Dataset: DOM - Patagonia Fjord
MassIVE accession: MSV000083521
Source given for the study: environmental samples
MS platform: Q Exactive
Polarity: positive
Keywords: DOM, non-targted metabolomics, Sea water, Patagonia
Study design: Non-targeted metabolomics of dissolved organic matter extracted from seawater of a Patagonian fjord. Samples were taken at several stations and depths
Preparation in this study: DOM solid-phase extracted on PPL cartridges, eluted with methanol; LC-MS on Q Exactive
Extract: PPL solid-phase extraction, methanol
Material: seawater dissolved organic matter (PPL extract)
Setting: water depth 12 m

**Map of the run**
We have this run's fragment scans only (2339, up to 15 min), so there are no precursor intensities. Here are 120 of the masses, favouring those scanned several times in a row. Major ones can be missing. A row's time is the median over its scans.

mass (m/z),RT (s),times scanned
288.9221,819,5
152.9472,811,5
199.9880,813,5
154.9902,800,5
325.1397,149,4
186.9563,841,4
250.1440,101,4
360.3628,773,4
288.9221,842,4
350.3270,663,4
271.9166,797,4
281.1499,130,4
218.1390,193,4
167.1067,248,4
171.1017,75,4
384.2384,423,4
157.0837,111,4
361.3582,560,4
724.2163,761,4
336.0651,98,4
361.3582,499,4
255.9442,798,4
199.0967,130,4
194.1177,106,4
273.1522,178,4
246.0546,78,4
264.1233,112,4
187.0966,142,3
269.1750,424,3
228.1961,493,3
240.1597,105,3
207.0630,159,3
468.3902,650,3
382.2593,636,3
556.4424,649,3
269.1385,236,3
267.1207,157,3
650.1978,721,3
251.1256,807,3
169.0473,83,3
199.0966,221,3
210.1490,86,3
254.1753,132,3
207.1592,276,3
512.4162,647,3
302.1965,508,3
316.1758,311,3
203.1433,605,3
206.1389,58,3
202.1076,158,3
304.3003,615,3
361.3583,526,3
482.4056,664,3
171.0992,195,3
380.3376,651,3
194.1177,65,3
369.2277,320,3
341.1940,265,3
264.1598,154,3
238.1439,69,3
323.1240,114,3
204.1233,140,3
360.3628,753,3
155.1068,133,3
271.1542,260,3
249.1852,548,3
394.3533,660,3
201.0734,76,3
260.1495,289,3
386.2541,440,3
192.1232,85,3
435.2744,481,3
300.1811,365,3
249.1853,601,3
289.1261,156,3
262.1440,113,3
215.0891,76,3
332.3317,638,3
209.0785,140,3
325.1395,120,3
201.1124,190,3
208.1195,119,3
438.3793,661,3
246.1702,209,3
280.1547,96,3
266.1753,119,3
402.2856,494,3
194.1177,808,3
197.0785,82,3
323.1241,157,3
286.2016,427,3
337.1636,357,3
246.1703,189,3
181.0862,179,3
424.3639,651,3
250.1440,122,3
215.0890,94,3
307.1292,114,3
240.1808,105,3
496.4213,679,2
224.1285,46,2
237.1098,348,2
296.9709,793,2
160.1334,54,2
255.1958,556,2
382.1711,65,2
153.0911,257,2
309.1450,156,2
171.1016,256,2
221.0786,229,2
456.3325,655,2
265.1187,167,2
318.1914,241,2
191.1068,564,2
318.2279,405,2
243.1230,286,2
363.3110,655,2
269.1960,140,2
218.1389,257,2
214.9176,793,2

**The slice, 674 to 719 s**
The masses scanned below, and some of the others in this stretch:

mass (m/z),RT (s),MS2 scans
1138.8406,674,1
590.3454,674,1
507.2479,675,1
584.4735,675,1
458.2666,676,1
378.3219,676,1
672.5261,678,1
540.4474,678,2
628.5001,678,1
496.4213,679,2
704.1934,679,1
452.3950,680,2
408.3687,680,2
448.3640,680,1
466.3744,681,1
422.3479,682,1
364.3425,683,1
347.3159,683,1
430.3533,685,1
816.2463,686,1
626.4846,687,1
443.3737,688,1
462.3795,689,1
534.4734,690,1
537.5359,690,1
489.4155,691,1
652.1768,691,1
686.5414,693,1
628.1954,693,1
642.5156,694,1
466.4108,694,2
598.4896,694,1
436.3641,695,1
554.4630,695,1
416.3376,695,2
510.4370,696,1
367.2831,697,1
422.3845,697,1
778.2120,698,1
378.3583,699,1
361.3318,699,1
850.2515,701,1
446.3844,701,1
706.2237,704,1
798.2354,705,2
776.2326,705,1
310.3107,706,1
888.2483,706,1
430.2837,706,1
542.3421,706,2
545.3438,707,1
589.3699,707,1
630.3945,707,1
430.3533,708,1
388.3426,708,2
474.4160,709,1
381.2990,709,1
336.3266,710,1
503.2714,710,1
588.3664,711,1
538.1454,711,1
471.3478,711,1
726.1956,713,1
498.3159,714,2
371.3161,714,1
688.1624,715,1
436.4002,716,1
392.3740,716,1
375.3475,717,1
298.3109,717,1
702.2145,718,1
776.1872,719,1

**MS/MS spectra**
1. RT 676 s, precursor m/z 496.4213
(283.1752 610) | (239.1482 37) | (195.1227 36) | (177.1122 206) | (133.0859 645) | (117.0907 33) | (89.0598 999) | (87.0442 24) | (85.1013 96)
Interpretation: Ion C26H58NO7+, likely [M+NH4]+ of C26H54O7; structure open. Class: Organooxygen compounds.
Annotated peaks:
  85.1013 C6H13+
  283.1752 C12H27O7+

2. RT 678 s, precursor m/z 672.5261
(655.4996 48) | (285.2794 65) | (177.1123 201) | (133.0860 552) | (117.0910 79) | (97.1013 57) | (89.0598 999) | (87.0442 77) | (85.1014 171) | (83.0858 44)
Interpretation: Ion C34H74NO11+, likely [M+NH4]+ of C34H70O11; structure open. Class: Organooxygen compounds.
Ranked candidates for C34H70O11 [M+NH4]+:
  CCCCCCCCCCCCCCOCCOCCOCCOCCOCCOCCOCCOCCOCCOCCO (50%)
  other (50%)
Annotated peaks:
  83.0858 C6H11+
  85.1014 C6H13+
  87.0442 C4H7O2+
  89.0598 C4H9O2+
  97.1013 C7H13+
  117.0910 C6H13O2+
  177.1123 C8H17O4+
  285.2794 C18H37O2+
  655.4996 C34H71O11+ (loss of NH3)

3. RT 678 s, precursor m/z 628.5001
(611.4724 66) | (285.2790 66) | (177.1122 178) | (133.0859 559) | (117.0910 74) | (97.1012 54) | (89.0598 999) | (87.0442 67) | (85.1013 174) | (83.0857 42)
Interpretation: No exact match. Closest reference: Polidocanol, CCCCCCCCCCCCOCCOCCOCCOCCOCCOCCOCCOCCOCCO ([M+NH4]+ 600.4681), shifted by +28.0313 (+C2H4). So [M+NH4]+ of C32H66O10. Suggests C2H4 more (chain two carbons longer, or two methyls).
Annotated peaks:
  83.0857 C6H11+
  85.1013 C6H13+
  87.0442 C4H7O2+
  89.0598 C4H9O2+
  97.1012 C7H13+
  117.0910 C6H13O2+
  177.1122 C8H17O4+
  285.2790 C18H37O2+
  611.4724 C32H67O10+ (loss of NH3)

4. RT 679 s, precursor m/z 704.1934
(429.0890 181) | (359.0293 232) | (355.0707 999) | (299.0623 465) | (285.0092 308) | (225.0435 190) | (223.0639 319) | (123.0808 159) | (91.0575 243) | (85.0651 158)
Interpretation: Likely siloxane background ion. This scan alone may not settle the call.

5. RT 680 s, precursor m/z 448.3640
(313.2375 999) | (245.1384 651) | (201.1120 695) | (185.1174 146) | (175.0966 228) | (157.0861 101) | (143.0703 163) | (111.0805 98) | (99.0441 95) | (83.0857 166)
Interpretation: Best ion formula, uncertain: C24H50NO6+. This scan alone may not settle the call.
Annotated peaks:
  83.0857 C6H11+
  99.0441 C5H7O2+
  111.0805 C7H11O+
  143.0703 C7H11O3+
  157.0861 C8H13O3+
  175.0966 C8H15O4+
  185.1174 C10H17O3+
  201.1120 C10H17O4+
  245.1384 C12H21O5+

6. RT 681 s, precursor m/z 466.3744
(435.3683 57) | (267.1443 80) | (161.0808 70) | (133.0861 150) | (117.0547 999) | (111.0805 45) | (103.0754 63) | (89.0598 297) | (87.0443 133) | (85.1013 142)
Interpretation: [M+NH4]+ of C24H48O7; a weak lead is CCCCCCCCCCCCCOCCOCCOCCOCCOCC(=O)OC or something close to it.
Ranked candidates for C24H48O7 [M+NH4]+:
  CCCCCCCCCCCCCOCCOCCOCCOCCOCC(=O)OC (29%)
  other (71%)
Annotated peaks:
  85.1013 C6H13+
  87.0443 C4H7O2+
  103.0754 C5H11O2+
  111.0805 C7H11O+
  117.0547 C5H9O3+
  161.0808 C7H13O4+
  267.1443 C11H23O7+

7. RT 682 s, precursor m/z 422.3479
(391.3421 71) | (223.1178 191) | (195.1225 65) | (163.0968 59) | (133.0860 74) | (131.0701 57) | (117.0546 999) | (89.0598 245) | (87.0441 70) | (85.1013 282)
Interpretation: [M+NH4]+ of C22H44O6; a weak lead is methyl 2-[2-[2-(2-tridecoxyethoxy)ethoxy]ethoxy]acetate, CCCCCCCCCCCCCOCCOCCOCCOCC(=O)OC or something close to it. Class: Carboxylic acids and derivatives.
Annotated peaks:
  85.1013 C6H13+
  87.0441 C4H7O2+
  117.0546 C5H9O3+
  131.0701 C6H11O3+
  163.0968 C7H15O4+
  195.1225 C8H19O5+
  223.1178 C9H19O6+

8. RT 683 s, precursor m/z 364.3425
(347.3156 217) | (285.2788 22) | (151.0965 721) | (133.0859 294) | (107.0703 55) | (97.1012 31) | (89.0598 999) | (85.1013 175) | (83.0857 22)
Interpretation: [M+NH4]+ of C20H42O4; a weak lead is 2-[2-(2-tetradecoxyethoxy)ethoxy]ethanol, CCCCCCCCCCCCCCOCCOCCOCCO or something close to it. Class: Organooxygen compounds.
Annotated peaks:
  85.1013 C6H13+
  107.0703 C4H11O3+
  151.0965 C6H15O4+
  347.3156 C20H43O4+ (loss of NH3)

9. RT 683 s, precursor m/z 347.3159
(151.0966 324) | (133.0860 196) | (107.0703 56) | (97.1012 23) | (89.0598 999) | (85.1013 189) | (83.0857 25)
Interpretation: Comes out with scan 8, and the two masses fit one molecule, C20H42O4, as [M+NH4]+ there and [M+H]+ here. The ion is then C20H43O4+.
Annotated peaks:
  85.1013 C6H13+
  107.0703 C4H11O3+
  151.0966 C6H15O4+

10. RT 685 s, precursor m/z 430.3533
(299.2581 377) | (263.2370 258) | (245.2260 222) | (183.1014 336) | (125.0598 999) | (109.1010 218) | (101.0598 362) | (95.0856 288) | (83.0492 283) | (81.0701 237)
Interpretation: Best ion formula, uncertain: C24H48NO5+. This ion alone may not settle the call.
Annotated peaks:
  81.0701 C6H9+
  83.0492 C5H7O+
  95.0856 C7H11+
  101.0598 C5H9O2+
  109.1010 C8H13+
  125.0598 C7H9O2+
  183.1014 C10H15O3+
  299.2581 C18H35O3+

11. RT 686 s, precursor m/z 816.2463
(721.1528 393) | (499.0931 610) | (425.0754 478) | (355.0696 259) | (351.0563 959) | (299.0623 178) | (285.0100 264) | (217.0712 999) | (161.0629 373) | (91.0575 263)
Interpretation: No confident formula. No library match.

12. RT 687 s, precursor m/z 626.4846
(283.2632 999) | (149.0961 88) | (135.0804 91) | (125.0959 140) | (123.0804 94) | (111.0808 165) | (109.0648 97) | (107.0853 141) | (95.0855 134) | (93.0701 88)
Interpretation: Best ion formula, uncertain: C32H68NO10+. This spectrum alone may not be enough to confirm it.
Annotated peaks:
  93.0701 C7H9+
  95.0855 C7H11+
  107.0853 C8H11+
  109.0648 C7H9O+
  111.0808 C7H11O+
  125.0959 C8H13O+
  283.2632 C18H35O2+

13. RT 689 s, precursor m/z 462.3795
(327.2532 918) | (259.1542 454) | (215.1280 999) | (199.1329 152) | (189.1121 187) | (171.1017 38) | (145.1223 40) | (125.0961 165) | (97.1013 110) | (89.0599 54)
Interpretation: Best ion formula, uncertain: C25H52NO6+. This ion alone may not settle the call.
Annotated peaks:
  97.1013 C7H13+
  125.0961 C8H13O+
  189.1121 C9H17O4+
  199.1329 C11H19O3+
  215.1280 C11H19O4+

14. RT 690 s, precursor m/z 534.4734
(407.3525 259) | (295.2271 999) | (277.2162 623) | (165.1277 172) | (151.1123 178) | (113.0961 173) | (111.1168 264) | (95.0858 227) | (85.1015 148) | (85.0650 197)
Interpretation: Tentative formulas, best first: C30H64NO6+ 0.57. Top candidate: [M+NH4]+ of C30H60O6. Assuming C30H64NO6+: assigned ions: 277.2162 C18H29O2+, 165.1277 C11H17O+, 151.1123 C10H15O+, 113.0961 C7H13O+, 111.1168 C8H15+, 95.0858 C7H11+, 85.1015 C6H13+, 85.0650 C5H9O+. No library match.

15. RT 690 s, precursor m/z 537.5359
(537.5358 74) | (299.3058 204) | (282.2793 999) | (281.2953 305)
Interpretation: Ion C34H69N2O2+, likely [M+H]+ of C34H68N2O2; structure open. Class: Fatty Acyls.
Ranked candidates for C34H68N2O2 [M+H]+:
  N-[2-(hexadecanoylamino)ethyl]hexadecanamide, CCCCCCCCCCCCCCCC(=O)NCCNC(=O)CCCCCCCCCCCCCCC (55%)
  2-hexyl-N-[2-(2-hexyldecanoylamino)ethyl]decanamide, CCCCCCCCC(CCCCCC)C(=O)NCCNC(=O)C(CCCCCC)CCCCCCCC (4%)
  other (41%)
Annotated peaks:
  281.2953 C18H37N2+
  282.2793 C18H36NO+
  299.3058 C18H39N2O+
  537.5358 precursor

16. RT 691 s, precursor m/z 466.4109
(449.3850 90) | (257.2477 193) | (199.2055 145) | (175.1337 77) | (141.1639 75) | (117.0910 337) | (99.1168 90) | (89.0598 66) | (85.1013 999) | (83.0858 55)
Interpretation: Ion C25H56NO6+, likely [M+NH4]+ of C25H52O6; structure open. Class: Organooxygen compounds.
Ranked candidates for C25H52O6 [M+NH4]+:
  CCCCCCCCCCOCC(C)OCC(C)OCC(C)OCC(C)OCC(C)O (in silico) (19%)
  CCCCCCCCCCOC(C)COC(C)COC(C)COC(C)COC(C)CO (4%)
  other (77%)
Annotated peaks:
  83.0858 C6H11+
  85.1013 C6H13+
  99.1168 C7H15+
  117.0910 C6H13O2+
  141.1639 C10H21+
  175.1337 C9H19O3+
  199.2055 C13H27O+
  449.3850 C25H53O6+ (loss of NH3)

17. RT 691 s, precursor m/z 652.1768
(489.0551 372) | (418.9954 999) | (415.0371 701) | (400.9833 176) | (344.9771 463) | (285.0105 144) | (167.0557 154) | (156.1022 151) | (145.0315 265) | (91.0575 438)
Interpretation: Fragments with one fitting formula: 156.1022 C8H14NO2+. No confident formula. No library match.

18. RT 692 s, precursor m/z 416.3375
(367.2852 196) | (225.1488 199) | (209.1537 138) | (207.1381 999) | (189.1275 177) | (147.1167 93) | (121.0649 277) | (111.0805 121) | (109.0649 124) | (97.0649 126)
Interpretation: Best ion formula, uncertain: C23H46NO5+.
Annotated peaks:
  97.0649 C6H9O+
  109.0649 C7H9O+
  111.0805 C7H11O+
  121.0649 C8H9O+
  147.1167 C11H15+
  189.1275 C13H17O+
  207.1381 C13H19O2+
  209.1537 C13H21O2+
  225.1488 C13H21O3+
  367.2852 C22H39O4+

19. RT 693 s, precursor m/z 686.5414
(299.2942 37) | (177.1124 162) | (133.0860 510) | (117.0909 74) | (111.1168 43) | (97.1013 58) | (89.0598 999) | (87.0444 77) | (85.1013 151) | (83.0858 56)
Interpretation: [M+NH4]+ of C35H72O11; a weak lead is CCCCCCCCCCCCCCCOCCOCCOCCOCCOCCOCCOCCOCCOCCOCCO or something close to it. Class: Organooxygen compounds.
Ranked candidates for C35H72O11 [M+NH4]+:
  CCCCCCCCCCCCCCCOCCOCCOCCOCCOCCOCCOCCOCCOCCOCCO (40%)
  other (60%)
Annotated peaks:
  83.0858 C6H11+
  85.1013 C6H13+
  87.0444 C4H7O2+
  89.0598 C4H9O2+
  97.1013 C7H13+
  111.1168 C8H15+
  117.0909 C6H13O2+
  177.1124 C8H17O4+

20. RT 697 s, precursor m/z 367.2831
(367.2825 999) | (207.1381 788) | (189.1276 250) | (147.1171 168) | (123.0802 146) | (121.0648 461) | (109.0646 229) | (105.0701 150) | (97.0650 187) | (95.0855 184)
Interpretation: Ion C22H39O4+, likely [M+H]+ of C22H38O4; structure open.
Annotated peaks:
  95.0855 C7H11+
  97.0650 C6H9O+
  105.0701 C8H9+
  109.0646 C7H9O+
  121.0648 C8H9O+
  147.1171 C11H15+
  189.1276 C13H17O+
  207.1381 C13H19O2+
  367.2825 precursor

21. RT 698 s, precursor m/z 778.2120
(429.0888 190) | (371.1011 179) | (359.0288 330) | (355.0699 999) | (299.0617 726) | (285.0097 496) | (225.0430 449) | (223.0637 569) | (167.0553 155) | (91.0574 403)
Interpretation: Likely siloxane background ion.

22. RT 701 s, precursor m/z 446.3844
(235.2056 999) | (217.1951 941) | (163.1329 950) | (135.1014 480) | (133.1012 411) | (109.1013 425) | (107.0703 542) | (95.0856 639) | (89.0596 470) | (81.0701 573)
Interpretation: Best ion formula, uncertain: C25H52NO5+.
Annotated peaks:
  81.0701 C6H9+
  95.0856 C7H11+
  107.0703 C4H11O3+
  109.1013 C8H13+
  135.1014 C6H15O3+
  163.1329 C8H19O3+
  217.1951 C16H25+
  235.2056 C16H27O+

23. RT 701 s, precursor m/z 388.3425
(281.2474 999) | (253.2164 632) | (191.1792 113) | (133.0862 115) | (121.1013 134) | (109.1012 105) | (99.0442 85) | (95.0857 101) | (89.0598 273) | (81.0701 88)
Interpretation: Best ion formula, uncertain: C22H46NO4+. Some main peaks are unassigned, so the spectrum may be mixed.

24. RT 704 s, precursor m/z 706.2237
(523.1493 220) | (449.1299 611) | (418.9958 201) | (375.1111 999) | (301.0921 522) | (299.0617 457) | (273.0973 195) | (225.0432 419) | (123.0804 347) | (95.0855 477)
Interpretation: Fragments with one fitting formula: 95.0855 C7H11+. No confident formula. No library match.

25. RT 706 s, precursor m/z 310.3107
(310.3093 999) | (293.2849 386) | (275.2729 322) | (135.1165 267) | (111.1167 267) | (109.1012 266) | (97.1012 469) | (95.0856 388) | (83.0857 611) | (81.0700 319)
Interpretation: Likely the lipid FA 20:1 amide (C20H39NO, [M+H]+).
Annotated peaks:
  81.0700 C6H9+
  83.0857 C6H11+
  95.0856 C7H11+
  97.1012 C7H13+
  109.1012 C8H13+
  111.1167 C8H15+
  135.1165 C10H15+
  275.2729 C20H35+ (loss of H2O + NH3)
  293.2849 C20H37O+ (loss of NH3)
  310.3093 precursor

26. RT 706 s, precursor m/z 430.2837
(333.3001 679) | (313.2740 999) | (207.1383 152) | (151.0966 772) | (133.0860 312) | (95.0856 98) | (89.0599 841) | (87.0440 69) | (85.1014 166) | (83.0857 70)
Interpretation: Composition C19H44NO7S+; not identified further. Class: Organic sulfuric acids and derivatives. This scan alone may not settle the call.
Annotated peaks:
  83.0857 C6H11+
  85.1014 C6H13+
  87.0440 C4H7O2+
  89.0599 C4H9O2+
  95.0856 C7H11+
  151.0966 C6H15O4+
  207.1383 C13H19O2+
  333.3001 C19H41O4+ (loss of H3NO3S)

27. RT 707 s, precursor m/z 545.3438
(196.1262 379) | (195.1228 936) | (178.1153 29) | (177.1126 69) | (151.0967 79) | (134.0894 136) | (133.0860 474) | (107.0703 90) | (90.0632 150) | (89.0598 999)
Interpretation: Fragments with one fitting formula: 151.0967 C6H15O4+, 107.0703 C4H11O3+, 89.0598 C4H9O2+. Often a marker: 89.0598 (polyethylene glycol unit); isomers are possible. Tentative formulas, best first: C27H49N2O9+ 0.25. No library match.

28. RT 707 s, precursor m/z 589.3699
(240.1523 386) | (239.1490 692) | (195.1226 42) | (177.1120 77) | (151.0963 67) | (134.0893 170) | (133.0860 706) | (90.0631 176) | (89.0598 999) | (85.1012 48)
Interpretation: Fragments with one fitting formula: 151.0963 C6H15O4+, 89.0598 C4H9O2+. Often a marker: 89.0598 (polyethylene glycol unit); isomers are possible. No confident formula. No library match.

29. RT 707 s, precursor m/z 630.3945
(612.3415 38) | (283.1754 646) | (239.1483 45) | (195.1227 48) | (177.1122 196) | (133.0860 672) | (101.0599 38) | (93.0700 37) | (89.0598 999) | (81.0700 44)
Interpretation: Fragments with one fitting formula: 89.0598 C4H9O2+. Often a marker: 89.0598 (polyethylene glycol unit); isomers are possible. No confident formula. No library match.

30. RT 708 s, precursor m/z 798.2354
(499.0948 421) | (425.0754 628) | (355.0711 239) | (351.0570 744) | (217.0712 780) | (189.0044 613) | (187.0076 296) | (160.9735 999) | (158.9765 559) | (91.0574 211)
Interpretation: No confident formula. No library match.

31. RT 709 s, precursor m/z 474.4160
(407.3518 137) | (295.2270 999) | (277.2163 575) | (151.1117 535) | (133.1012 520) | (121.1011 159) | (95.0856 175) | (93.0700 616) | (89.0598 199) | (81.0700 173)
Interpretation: Ion C27H56NO5+, likely [M+NH4]+ of C27H52O5; structure open. This scan alone may not settle the call.
Annotated peaks:
  81.0700 C6H9+
  93.0700 C7H9+
  95.0856 C7H11+
  151.1117 C10H15O+
  407.3518 C26H47O3+

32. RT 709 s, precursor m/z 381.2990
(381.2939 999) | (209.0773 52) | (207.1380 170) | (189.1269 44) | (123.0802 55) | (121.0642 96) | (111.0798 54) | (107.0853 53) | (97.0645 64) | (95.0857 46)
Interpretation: Fragments with one fitting formula: 107.0853 C8H11+, 97.0645 C6H9O+, 95.0857 C7H11+. No confident formula. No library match.

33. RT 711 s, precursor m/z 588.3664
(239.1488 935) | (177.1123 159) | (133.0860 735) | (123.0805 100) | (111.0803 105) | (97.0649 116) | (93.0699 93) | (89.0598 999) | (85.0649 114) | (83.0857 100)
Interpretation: Fragments with one fitting formula: 111.0803 C7H11O+, 97.0649 C6H9O+, 93.0699 C7H9+, 89.0598 C4H9O2+, 85.0649 C5H9O+, 83.0857 C6H11+. Often a marker: 89.0598 (polyethylene glycol unit); isomers are possible. Tentative formulas, best first: C30H55NO8P+ 0.36. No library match.

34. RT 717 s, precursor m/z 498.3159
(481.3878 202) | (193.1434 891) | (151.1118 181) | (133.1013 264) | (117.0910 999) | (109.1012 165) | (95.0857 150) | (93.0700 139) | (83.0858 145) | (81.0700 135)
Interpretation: Fragments with one fitting formula: 151.1118 C10H15O+, 117.0910 C6H13O2+, 109.1012 C8H13+, 95.0857 C7H11+, 93.0700 C7H9+, 83.0858 C6H11+, 81.0700 C6H9+. No confident formula. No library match.

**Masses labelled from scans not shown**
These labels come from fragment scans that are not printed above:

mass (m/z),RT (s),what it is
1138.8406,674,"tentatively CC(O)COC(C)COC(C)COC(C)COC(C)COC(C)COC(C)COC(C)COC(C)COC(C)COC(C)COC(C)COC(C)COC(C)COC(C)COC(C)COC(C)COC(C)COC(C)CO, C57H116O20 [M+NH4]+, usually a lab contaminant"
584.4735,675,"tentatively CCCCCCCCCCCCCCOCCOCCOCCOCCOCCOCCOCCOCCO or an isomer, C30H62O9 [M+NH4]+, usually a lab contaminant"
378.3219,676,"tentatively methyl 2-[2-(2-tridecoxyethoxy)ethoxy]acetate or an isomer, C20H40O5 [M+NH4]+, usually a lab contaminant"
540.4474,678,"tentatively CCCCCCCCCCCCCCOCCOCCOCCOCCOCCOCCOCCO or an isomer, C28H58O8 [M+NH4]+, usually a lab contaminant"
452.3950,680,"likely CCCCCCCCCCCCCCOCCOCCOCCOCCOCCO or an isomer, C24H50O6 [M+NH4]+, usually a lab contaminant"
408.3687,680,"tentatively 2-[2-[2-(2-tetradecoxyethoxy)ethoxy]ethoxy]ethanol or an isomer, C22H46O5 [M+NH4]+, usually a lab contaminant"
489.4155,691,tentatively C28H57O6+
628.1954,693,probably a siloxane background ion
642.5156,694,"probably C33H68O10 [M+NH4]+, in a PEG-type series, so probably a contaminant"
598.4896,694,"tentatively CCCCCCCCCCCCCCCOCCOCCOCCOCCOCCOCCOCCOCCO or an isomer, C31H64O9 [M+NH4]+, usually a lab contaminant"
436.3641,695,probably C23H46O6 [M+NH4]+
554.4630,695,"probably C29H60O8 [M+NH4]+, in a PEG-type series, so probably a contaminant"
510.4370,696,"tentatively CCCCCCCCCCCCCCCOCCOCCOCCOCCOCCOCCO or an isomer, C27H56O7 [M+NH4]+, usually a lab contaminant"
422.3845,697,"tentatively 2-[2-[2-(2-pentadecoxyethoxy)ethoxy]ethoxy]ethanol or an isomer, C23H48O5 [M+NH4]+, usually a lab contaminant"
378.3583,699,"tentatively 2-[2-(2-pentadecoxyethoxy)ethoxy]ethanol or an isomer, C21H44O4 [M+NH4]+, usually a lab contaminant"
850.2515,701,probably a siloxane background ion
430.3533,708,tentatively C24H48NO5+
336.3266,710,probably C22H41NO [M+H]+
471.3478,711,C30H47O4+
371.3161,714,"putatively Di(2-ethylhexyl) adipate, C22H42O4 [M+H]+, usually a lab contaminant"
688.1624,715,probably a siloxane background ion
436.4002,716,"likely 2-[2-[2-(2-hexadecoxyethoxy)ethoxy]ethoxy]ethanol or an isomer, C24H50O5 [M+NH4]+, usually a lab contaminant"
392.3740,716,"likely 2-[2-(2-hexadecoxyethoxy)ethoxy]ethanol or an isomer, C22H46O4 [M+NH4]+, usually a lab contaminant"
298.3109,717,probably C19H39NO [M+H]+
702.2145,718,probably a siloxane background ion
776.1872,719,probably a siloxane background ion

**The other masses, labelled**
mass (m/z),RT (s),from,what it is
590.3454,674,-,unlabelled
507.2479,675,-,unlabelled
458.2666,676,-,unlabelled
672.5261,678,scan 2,"probably C34H70O11 [M+NH4]+, in a PEG-type series, so probably a contaminant"
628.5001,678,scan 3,"probably C32H66O10 [M+NH4]+, in a PEG-type series, so probably a contaminant"
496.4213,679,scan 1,"probably C26H54O7 [M+NH4]+, in a PEG-type series, so probably a contaminant"
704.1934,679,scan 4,probably a siloxane background ion
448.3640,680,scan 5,tentatively C24H50NO6+
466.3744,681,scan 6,"tentatively CCCCCCCCCCCCCOCCOCCOCCOCCOCC(=O)OC or an isomer, C24H48O7 [M+NH4]+, usually a lab contaminant"
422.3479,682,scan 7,"tentatively methyl 2-[2-[2-(2-tridecoxyethoxy)ethoxy]ethoxy]acetate or an isomer, C22H44O6 [M+NH4]+, usually a lab contaminant"
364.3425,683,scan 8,"tentatively 2-[2-(2-tetradecoxyethoxy)ethoxy]ethanol or an isomer, C20H42O4 [M+NH4]+, usually a lab contaminant"
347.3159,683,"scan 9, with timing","probably [M+H]+ of the molecule that gives 364.3425 (tentatively 2-[2-(2-tetradecoxyethoxy)ethoxy]ethanol or an isomer), usually a lab contaminant"
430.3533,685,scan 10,tentatively C24H48NO5+
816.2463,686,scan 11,unlabelled
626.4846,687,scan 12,tentatively C32H68NO10+
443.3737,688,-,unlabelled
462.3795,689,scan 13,tentatively C25H52NO6+
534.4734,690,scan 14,unlabelled
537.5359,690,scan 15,probably C34H68N2O2 [M+H]+
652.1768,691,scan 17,unlabelled
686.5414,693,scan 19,"tentatively CCCCCCCCCCCCCCCOCCOCCOCCOCCOCCOCCOCCOCCOCCOCCO or an isomer, C35H72O11 [M+NH4]+, usually a lab contaminant"
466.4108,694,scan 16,"probably C25H52O6 [M+NH4]+, in a PEG-type series, so probably a contaminant"
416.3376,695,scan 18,tentatively C23H46NO5+
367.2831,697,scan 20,probably C22H38O4 [M+H]+
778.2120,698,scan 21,probably a siloxane background ion
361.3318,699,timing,"probably [M+H]+ of the molecule that gives 378.3583 (tentatively 2-[2-(2-pentadecoxyethoxy)ethoxy]ethanol or an isomer), usually a lab contaminant"
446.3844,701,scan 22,tentatively C25H52NO5+
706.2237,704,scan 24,unlabelled
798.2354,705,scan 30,unlabelled
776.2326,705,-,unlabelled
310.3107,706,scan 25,"likely FA 20:1 amide, C20H39NO [M+H]+, usually a lab contaminant"
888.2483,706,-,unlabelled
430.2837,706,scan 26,probably C19H44NO7S+
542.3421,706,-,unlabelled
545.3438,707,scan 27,unlabelled
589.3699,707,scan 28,unlabelled
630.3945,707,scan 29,unlabelled
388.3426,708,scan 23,tentatively C22H46NO4+ (the spectrum may be mixed)
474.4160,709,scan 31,probably C27H52O5 [M+NH4]+
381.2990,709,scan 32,unlabelled
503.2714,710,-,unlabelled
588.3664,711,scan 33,unlabelled
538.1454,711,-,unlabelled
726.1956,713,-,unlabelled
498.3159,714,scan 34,unlabelled
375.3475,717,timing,"probably [M+H]+ of the molecule that gives 392.3740 (likely 2-[2-(2-hexadecoxyethoxy)ethoxy]ethanol or an isomer), usually a lab contaminant"

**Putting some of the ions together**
- At 683 s, 2 masses probably come from one molecule, tentatively 2-[2-(2-tetradecoxyethoxy)ethoxy]ethanol or an isomer (C20H42O4), usually a lab contaminant: 364.3425 [M+NH4]+ and 347.3159 [M+H]+.
- At 699 s, 2 masses probably come from one molecule, tentatively 2-[2-(2-pentadecoxyethoxy)ethoxy]ethanol or an isomer (C21H44O4), usually a lab contaminant: 378.3583 [M+NH4]+ and 361.3318 [M+H]+.
- At 716 s, 2 masses probably come from one molecule, likely 2-[2-(2-hexadecoxyethoxy)ethoxy]ethanol or an isomer (C22H46O4), usually a lab contaminant: 392.3740 [M+NH4]+ and 375.3475 [M+H]+.